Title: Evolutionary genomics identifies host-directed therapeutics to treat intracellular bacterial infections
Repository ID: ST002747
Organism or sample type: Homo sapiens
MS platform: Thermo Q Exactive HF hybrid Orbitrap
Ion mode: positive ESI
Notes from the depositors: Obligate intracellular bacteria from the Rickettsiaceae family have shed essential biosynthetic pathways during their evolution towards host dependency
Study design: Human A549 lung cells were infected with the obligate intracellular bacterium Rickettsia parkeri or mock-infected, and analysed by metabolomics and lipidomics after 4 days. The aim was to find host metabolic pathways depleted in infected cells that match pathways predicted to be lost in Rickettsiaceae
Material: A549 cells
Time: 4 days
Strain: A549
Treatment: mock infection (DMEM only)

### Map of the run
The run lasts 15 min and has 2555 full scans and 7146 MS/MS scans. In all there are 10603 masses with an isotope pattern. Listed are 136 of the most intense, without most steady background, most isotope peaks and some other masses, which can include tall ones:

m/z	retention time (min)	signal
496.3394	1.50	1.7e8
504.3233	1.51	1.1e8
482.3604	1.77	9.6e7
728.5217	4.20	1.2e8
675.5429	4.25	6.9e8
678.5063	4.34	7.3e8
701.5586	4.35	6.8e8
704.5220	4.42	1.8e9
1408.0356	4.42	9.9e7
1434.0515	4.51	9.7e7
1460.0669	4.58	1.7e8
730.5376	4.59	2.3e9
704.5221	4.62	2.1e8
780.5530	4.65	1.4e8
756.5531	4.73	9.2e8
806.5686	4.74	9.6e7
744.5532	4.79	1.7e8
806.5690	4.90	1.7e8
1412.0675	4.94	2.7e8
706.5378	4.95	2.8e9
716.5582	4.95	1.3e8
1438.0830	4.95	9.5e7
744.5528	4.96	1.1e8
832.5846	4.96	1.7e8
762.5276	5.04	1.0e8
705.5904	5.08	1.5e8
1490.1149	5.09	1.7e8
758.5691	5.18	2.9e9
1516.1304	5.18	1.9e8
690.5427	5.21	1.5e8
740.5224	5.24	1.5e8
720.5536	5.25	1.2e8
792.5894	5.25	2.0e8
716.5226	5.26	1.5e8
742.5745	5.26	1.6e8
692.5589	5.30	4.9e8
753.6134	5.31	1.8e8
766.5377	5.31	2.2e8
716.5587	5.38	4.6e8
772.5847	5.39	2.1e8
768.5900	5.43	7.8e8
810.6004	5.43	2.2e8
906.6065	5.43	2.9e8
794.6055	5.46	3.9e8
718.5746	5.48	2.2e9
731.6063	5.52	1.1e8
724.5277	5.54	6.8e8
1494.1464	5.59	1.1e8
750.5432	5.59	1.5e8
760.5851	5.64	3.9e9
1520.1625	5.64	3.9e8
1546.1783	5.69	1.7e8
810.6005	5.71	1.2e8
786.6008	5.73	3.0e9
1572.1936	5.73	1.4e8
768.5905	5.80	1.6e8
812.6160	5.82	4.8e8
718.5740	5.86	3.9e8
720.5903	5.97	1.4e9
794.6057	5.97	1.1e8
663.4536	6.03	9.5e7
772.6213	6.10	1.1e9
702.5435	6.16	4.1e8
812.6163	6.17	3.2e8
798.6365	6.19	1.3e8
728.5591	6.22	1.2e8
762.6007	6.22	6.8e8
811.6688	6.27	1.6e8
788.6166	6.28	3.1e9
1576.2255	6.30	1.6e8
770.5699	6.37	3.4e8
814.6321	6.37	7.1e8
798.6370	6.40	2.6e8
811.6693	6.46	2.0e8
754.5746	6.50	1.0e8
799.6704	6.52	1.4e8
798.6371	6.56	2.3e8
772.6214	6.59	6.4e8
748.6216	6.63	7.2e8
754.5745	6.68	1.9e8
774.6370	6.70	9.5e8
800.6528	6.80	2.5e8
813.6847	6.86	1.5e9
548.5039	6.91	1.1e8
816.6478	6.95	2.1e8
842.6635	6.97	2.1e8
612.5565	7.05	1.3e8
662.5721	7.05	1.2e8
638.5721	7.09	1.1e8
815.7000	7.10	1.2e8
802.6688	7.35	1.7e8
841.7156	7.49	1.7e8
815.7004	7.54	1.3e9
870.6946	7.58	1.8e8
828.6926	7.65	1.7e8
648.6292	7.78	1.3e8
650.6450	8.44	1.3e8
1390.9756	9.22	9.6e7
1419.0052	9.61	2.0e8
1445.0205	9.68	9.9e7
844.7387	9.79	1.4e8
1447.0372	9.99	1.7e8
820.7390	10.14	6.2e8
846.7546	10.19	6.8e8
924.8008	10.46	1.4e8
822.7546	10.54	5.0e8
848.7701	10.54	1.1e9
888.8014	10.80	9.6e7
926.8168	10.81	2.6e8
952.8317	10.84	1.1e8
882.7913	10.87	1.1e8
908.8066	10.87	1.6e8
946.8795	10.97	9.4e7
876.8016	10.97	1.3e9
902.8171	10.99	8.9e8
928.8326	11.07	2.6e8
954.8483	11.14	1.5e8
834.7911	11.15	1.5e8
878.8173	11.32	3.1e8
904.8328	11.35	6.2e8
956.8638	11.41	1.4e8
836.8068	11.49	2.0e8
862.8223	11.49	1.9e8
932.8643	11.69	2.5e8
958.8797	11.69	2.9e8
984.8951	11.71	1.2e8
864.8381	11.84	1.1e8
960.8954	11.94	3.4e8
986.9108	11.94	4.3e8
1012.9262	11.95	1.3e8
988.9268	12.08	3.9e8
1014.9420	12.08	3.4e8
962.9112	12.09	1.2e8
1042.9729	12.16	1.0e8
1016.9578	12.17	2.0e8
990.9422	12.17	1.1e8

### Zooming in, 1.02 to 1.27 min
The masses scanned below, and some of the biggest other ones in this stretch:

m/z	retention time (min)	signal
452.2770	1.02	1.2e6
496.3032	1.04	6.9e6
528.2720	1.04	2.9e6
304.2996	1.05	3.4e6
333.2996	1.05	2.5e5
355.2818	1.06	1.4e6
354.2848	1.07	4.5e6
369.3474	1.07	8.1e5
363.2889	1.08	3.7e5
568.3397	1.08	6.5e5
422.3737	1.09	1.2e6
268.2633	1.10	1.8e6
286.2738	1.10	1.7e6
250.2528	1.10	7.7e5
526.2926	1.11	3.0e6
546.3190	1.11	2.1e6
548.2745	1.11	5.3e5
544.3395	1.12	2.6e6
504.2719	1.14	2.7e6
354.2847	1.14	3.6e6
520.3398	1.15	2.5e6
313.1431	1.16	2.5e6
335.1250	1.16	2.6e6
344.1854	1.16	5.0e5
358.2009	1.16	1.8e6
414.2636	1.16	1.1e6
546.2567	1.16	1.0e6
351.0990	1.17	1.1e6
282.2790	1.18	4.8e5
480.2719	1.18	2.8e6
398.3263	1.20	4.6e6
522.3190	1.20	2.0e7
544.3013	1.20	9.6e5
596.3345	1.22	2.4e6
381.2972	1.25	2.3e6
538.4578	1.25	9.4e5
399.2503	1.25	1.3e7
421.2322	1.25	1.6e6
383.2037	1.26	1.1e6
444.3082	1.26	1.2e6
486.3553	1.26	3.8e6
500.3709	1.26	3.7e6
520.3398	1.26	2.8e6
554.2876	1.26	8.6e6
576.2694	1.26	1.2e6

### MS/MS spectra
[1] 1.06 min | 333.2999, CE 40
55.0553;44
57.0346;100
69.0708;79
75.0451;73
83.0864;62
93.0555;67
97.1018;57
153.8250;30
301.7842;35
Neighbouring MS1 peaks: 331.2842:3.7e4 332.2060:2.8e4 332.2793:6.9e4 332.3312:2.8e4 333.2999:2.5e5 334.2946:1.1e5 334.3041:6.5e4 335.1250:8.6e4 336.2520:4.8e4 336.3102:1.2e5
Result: Ion C19H41O4+, likely [M+H]+ of C19H40O4; structure open.
Peak formulas, by exact mass: 55.0553 = C4H7+; 57.0346 = C3H5O+; 69.0708 = C5H9+; 75.0451 = C3H7O2+; 83.0864 = C6H11+; 93.0555 = C3H9O3+; 97.1018 = C7H13+
Ranked candidates for C19H40O4 [M+H]+: 3-(16-hydroxyhexadecoxy)propane-1,2-diol, OCCCCCCCCCCCCCCCCOCC(O)CO (0.38); 1-O-(2R-hydroxy-hexadecyl)-glycerol, CCCCCCCCCCCCCCC(O)COCC(O)CO (0.06); 1-O-(1-hydroxyhexadecyl)-glycerol, CCCCCCCCCCCCCCCC(O)OCC(O)CO (0.04); something else (0.52)

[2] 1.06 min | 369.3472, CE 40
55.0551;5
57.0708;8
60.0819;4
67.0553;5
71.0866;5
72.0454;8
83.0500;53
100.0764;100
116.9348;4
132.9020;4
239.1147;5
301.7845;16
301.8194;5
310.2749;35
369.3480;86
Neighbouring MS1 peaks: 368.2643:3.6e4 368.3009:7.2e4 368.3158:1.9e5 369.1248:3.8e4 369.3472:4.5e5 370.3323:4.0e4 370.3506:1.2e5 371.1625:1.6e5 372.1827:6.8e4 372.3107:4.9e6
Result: Composition C22H45N2O2+; not identified further.
Peak formulas, by exact mass: 55.0551 = C4H7+; 57.0708 = C4H9+; 60.0819 = C3H10N+; 67.0553 = C5H7+; 71.0866 = C5H11+; 72.0454 = C3H6NO+; 83.0500 = C5H7O+; 100.0764 = C5H10NO+; 310.2749 = C19H36NO2+ loss of C3H9N; 369.3480 = precursor

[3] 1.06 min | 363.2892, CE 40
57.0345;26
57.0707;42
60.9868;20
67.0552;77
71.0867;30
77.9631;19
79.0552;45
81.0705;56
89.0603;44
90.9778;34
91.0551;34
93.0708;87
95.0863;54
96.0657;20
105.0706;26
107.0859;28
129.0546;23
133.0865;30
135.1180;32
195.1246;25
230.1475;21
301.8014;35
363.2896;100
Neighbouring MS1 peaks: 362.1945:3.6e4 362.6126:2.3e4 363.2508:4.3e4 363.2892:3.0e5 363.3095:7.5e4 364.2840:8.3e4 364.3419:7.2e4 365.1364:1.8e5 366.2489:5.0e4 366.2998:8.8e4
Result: Composition C23H39O3+; not identified further.
Peak formulas, by exact mass: 57.0345 = C3H5O+; 57.0707 = C4H9+; 67.0552 = C5H7+; 71.0867 = C5H11+; 79.0552 = C6H7+; 81.0705 = C6H9+; 91.0551 = C7H7+; 93.0708 = C7H9+; 95.0863 = C7H11+; 105.0706 = C8H9+; 107.0859 = C8H11+; 129.0546 = C6H9O3+; 135.1180 = C10H15+; 363.2896 = precursor

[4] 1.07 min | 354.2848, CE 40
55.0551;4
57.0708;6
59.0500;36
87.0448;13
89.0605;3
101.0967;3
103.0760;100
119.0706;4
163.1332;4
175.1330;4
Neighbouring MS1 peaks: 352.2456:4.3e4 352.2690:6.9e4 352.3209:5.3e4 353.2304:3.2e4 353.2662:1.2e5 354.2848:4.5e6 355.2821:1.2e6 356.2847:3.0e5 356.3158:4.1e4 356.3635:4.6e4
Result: Ion C17H40NO6+, likely [M+NH4]+ of C17H36O6; structure open. Likely class: Organooxygen compounds.
Peak formulas, by exact mass: 57.0708 = C4H9+; 59.0500 = C3H7O+; 87.0448 = C4H7O2+; 103.0760 = C5H11O2+
Ranked candidates for C17H36O6 [M+NH4]+: CCCCOCCOCCOCOCCOCCOCCCC (0.38); something else (0.62)

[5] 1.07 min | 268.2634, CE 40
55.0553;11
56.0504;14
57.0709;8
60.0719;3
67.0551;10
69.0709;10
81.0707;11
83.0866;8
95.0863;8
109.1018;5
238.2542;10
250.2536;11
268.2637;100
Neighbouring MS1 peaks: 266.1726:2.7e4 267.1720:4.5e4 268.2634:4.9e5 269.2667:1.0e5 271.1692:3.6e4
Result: Composition C17H34NO+; not identified further.
Peak formulas, by exact mass: 55.0553 = C4H7+; 56.0504 = C3H6N+; 57.0709 = C4H9+; 67.0551 = C5H7+; 69.0709 = C5H9+ loss of C12H25NO; 81.0707 = C6H9+ loss of C11H25NO; 83.0866 = C6H11+ loss of C11H23NO; 95.0863 = C7H11+ loss of C10H23NO; 109.1018 = C8H13+ loss of C9H21NO; 238.2542 = C16H32N+ loss of CH2O; 250.2536 = C17H32N+ loss of H2O; 268.2637 = precursor

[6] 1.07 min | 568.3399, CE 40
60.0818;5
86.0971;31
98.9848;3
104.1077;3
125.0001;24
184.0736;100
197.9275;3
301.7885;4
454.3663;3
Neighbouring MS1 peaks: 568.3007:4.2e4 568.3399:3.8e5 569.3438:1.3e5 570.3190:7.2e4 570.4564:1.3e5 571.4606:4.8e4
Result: Fragments are those of a lysophosphatidylcholine. Mass fits LPC 22:6, C30H50NO7P, as [M+H]+.
Peak formulas, by exact mass: 60.0818 = C3H10N+; 86.0971 = C5H12N+; 125.0001 = C2H6O4P+; 184.0736 = C5H15NO4P+

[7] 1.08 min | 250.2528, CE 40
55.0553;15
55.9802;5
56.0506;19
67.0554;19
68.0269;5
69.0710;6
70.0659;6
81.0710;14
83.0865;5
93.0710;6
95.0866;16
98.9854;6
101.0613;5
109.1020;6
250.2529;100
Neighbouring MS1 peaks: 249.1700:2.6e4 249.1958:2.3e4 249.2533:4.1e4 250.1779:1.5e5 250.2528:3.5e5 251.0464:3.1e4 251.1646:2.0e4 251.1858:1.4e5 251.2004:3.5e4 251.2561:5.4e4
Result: Comes out with scan 5, whose fragments include this mass, so it may be a piece broken off in the ion source. From this scan alone: Composition C17H32N+; not identified further.
Peak formulas, by exact mass: 55.0553 = C4H7+ loss of C13H25N; 56.0506 = C3H6N+ loss of C14H26; 67.0554 = C5H7+ loss of C12H25N; 69.0710 = C5H9+ loss of C12H23N; 70.0659 = C4H8N+ loss of C13H24; 81.0710 = C6H9+ loss of C11H23N; 83.0865 = C6H11+ loss of C11H21N; 93.0710 = C7H9+ loss of C10H23N; 95.0866 = C7H11+ loss of C10H21N; 109.1020 = C8H13+ loss of C9H19N; 250.2529 = precursor

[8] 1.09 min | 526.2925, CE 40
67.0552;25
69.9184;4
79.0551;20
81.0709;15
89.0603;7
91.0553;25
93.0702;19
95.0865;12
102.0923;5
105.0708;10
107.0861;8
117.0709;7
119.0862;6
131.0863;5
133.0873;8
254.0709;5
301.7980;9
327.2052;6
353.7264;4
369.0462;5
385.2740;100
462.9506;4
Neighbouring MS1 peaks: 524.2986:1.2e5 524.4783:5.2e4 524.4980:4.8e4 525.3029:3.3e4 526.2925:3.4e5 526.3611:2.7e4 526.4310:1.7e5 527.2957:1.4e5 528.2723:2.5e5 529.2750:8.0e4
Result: lysophosphatidylethanolamine; LPE 22:6; C27H44NO7P; [M+H]+. Double-bond position and branching are not determined.
Peak formulas, by exact mass: 67.0552 = C5H7+; 79.0551 = C6H7+; 81.0709 = C6H9+; 91.0553 = C7H7+; 93.0702 = C7H9+; 95.0865 = C7H11+; 102.0923 = C5H12NO+; 105.0708 = C8H9+; 107.0861 = C8H11+; 117.0709 = C9H9+; 119.0862 = C9H11+; 131.0863 = C10H11+

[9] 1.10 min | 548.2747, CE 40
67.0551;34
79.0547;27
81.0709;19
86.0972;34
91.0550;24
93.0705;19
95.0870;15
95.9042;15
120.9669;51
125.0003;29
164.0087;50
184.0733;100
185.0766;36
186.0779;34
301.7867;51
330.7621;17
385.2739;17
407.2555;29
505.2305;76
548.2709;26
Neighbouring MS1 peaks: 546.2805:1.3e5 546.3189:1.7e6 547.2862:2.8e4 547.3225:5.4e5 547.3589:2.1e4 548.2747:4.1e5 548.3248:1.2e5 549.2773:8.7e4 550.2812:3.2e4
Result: Elutes with scan 8, and the two masses fit one molecule, C27H44NO7P, as [M+H]+ there and [M+Na]+ here. That would make the ion C27H44NNaO7P+.
Peak formulas, by exact mass: 67.0551 = C5H7+; 79.0547 = C6H7+; 81.0709 = C6H9+; 86.0972 = C5H12N+; 91.0550 = C7H7+; 93.0705 = C7H9+; 95.0870 = C7H11+; 164.0087 = C2H8NNaO4P+; 186.0779 = C8H12NO4+

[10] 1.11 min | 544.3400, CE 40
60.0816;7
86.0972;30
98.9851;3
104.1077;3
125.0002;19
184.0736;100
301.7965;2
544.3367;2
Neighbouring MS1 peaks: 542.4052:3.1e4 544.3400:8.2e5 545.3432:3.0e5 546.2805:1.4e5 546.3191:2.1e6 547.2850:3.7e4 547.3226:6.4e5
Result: Fragments are those of a lysophosphatidylcholine. Mass fits LPC 20:4, C28H50NO7P, as [M+H]+.
Peak formulas, by exact mass: 60.0816 = C3H10N+; 86.0972 = C5H12N+; 125.0002 = C2H6O4P+; 184.0736 = C5H15NO4P+; 544.3367 = precursor

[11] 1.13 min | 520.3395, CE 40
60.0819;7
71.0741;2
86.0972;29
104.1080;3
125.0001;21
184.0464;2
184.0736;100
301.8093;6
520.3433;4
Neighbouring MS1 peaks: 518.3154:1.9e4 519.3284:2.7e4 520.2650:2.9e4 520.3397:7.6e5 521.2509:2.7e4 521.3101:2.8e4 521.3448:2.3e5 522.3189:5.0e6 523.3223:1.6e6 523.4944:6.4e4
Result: lysophosphatidylcholine; LPC 18:2; C26H50NO7P; [M+H]+. The chain is known only by its carbons and double bonds.
Peak formulas, by exact mass: 60.0819 = C3H10N+; 86.0972 = C5H12N+; 125.0001 = C2H6O4P+; 184.0736 = C5H15NO4P+; 520.3433 = precursor

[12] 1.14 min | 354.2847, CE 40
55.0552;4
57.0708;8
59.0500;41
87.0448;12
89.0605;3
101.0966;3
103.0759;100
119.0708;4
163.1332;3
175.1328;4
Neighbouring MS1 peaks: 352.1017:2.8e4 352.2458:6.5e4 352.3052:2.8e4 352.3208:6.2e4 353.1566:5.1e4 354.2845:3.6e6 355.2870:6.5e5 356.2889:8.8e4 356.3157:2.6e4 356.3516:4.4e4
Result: Ion C17H40NO6+, likely [M+NH4]+ of C17H36O6; structure open. Likely class: Organooxygen compounds.
Peak formulas, by exact mass: 55.0552 = C4H7+; 57.0708 = C4H9+; 59.0500 = C3H7O+; 87.0448 = C4H7O2+; 103.0759 = C5H11O2+
Ranked candidates for C17H36O6 [M+NH4]+: CCCCOCCOCCOCOCCOCCOCCCC (0.38); something else (0.62)

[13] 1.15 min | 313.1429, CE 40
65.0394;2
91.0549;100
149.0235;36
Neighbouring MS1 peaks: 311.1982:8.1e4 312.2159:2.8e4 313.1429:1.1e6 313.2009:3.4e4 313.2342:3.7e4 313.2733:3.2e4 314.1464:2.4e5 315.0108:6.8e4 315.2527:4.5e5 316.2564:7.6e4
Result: [M+H]+ of C19H20O4: Benzyl butyl phthalate, CCCCOC(=O)c1ccccc1C(=O)OCc1ccccc1, or an isomer much like it. Likely class: Benzene and substituted derivatives.
Peak formulas, by exact mass: 91.0549 = C7H7+; 149.0235 = C8H5O3+ loss of C11H16O
Ranked candidates for C19H20O4 [M+H]+: Benzyl butyl phthalate, CCCCOC(=O)c1ccccc1C(=O)OCc1ccccc1 (0.43); something else (0.57)

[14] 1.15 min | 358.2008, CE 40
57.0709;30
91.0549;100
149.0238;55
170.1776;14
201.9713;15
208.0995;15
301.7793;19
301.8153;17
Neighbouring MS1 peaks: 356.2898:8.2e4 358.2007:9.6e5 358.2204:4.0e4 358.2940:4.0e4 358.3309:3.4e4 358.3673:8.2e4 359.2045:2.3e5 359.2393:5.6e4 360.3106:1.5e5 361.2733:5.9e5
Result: Composition C21H28NO4+; not identified further. Likely class: Benzene and substituted derivatives.
Peak formulas, by exact mass: 57.0709 = C4H9+; 91.0549 = C7H7+; 149.0238 = C8H5O3+

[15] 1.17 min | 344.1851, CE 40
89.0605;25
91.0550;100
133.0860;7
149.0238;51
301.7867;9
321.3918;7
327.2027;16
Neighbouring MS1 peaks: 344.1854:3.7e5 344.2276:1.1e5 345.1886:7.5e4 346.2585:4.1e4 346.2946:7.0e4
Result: Composition C20H26NO4+; not identified further. Likely class: Benzene and substituted derivatives.
Peak formulas, by exact mass: 91.0550 = C7H7+; 149.0238 = C8H5O3+ loss of C12H21NO

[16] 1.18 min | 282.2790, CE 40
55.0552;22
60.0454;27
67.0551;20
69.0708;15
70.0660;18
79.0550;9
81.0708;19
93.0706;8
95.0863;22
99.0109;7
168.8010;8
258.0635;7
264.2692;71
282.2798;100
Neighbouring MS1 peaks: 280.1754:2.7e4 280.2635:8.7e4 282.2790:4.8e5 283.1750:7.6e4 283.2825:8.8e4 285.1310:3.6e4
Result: Composition C18H36NO+; not identified further.
Peak formulas, by exact mass: 55.0552 = C4H7+; 60.0454 = C2H6NO+; 67.0551 = C5H7+; 69.0708 = C5H9+; 70.0660 = C4H8N+; 79.0550 = C6H7+; 81.0708 = C6H9+; 93.0706 = C7H9+; 95.0863 = C7H11+ loss of C11H25NO; 264.2692 = C18H34N+ loss of H2O; 282.2798 = precursor
Ranked candidates for C18H35NO [M+H]+: 1-aminooctadeca-3,9-dien-2-ol, CCCCCCCCC=CCCCCC=CC(O)CN (0.13); 2-aminooctadeca-4,6-dien-1-ol, CCCCCCCCCCCC=CC=CCC(N)CO (0.08); something else (0.79)

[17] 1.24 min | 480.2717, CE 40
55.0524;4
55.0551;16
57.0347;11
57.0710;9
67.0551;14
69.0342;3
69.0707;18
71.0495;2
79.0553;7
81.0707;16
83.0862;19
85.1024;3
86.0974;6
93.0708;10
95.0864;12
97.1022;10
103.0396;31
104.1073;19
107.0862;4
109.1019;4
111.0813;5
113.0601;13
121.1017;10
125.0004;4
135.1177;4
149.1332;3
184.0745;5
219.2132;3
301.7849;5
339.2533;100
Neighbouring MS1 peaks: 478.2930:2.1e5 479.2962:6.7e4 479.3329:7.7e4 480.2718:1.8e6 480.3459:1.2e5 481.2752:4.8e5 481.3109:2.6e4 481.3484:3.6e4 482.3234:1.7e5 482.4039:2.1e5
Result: Composition C22H43NO8P+; not identified further. Likely class: Glycerophospholipids.
Peak formulas, by exact mass: 55.0551 = C4H7+; 57.0347 = C3H5O+; 57.0710 = C4H9+; 67.0551 = C5H7+; 69.0707 = C5H9+; 79.0553 = C6H7+; 81.0707 = C6H9+; 83.0862 = C6H11+; 86.0974 = C5H12N+; 93.0708 = C7H9+; 95.0864 = C7H11+; 97.1022 = C7H13+; 103.0396 = C4H7O3+; 104.1073 = C5H14NO+; 111.0813 = C7H11O+; 113.0601 = C6H9O2+; 121.1017 = C9H13+; 125.0004 = C2H6O4P+; 135.1177 = C10H15+; 184.0745 = C5H15NO4P+

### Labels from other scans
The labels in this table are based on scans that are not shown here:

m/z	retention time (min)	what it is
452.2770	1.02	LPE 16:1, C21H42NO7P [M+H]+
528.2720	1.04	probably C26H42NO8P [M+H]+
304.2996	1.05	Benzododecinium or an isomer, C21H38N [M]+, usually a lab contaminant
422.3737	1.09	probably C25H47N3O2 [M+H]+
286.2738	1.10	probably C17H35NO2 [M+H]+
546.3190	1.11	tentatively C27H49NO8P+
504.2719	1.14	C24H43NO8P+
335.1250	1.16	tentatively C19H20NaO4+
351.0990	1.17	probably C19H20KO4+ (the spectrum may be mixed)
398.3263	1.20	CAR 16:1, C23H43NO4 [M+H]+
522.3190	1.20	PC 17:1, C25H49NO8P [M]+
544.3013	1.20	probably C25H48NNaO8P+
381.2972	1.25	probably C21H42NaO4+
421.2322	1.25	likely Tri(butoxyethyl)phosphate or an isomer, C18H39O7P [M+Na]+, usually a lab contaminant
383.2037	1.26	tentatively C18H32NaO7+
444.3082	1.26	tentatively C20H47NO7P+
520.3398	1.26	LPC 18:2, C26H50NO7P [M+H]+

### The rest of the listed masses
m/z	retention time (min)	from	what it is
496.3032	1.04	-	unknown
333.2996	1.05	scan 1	probably C19H40O4 [M+H]+
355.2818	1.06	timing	probably [M+Na]+ of the molecule that gives 333.2996 (C19H40O4)
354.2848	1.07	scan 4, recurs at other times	probably C17H36O6 [M+NH4]+ (perhaps background, or a peak's tail)
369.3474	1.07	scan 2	C22H45N2O2+
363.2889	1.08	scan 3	C23H39O3+
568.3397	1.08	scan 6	LPC 22:6, C30H50NO7P [M+H]+
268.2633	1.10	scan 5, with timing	probably [M+H-H2O]+ of the molecule that gives 286.2738 (C17H35NO2)
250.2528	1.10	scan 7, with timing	probably [M+H-2H2O]+ of the molecule that gives 286.2738 (C17H35NO2)
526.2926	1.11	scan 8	LPE 22:6, C27H44NO7P [M+H]+
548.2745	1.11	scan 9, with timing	probably [M+Na]+ of the molecule that gives 526.2926 (LPE 22:6)
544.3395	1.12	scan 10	LPC 20:4, C28H50NO7P [M+H]+
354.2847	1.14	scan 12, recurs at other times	probably C17H36O6 [M+NH4]+ (perhaps background, or a peak's tail)
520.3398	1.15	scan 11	LPC 18:2, C26H50NO7P [M+H]+
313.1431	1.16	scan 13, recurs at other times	Benzyl butyl phthalate or an isomer, C19H20O4 [M+H]+, usually a lab contaminant (perhaps background, or a peak's tail)
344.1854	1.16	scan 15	C20H26NO4+
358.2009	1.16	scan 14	C21H28NO4+
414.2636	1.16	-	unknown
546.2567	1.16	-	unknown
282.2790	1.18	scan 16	C18H36NO+
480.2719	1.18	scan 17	C22H43NO8P+
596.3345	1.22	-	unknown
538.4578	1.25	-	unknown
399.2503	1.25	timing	probably [M+H]+ of the molecule that gives 421.2322 (likely Tri(butoxyethyl)phosphate or an isomer), usually a lab contaminant
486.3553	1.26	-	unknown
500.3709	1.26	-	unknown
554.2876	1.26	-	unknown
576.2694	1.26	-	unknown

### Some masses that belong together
- At 1.05 min, 2 masses probably come from one molecule, C19H40O4: 333.2996 [M+H]+ and 355.2818 [M+Na]+.
- At 1.10 min, 3 masses probably come from one molecule, C17H35NO2: 286.2738 [M+H]+, 268.2633 [M+H-H2O]+ and 250.2528 [M+H-2H2O]+.
- At 1.11 min, 2 masses probably come from one molecule, LPE 22:6 (C27H44NO7P): 526.2926 [M+H]+ and 548.2745 [M+Na]+.
- At 1.25 min, 2 masses probably come from one molecule, likely Tri(butoxyethyl)phosphate or an isomer (C18H39O7P), usually a lab contaminant: 421.2322 [M+Na]+ and 399.2503 [M+H]+.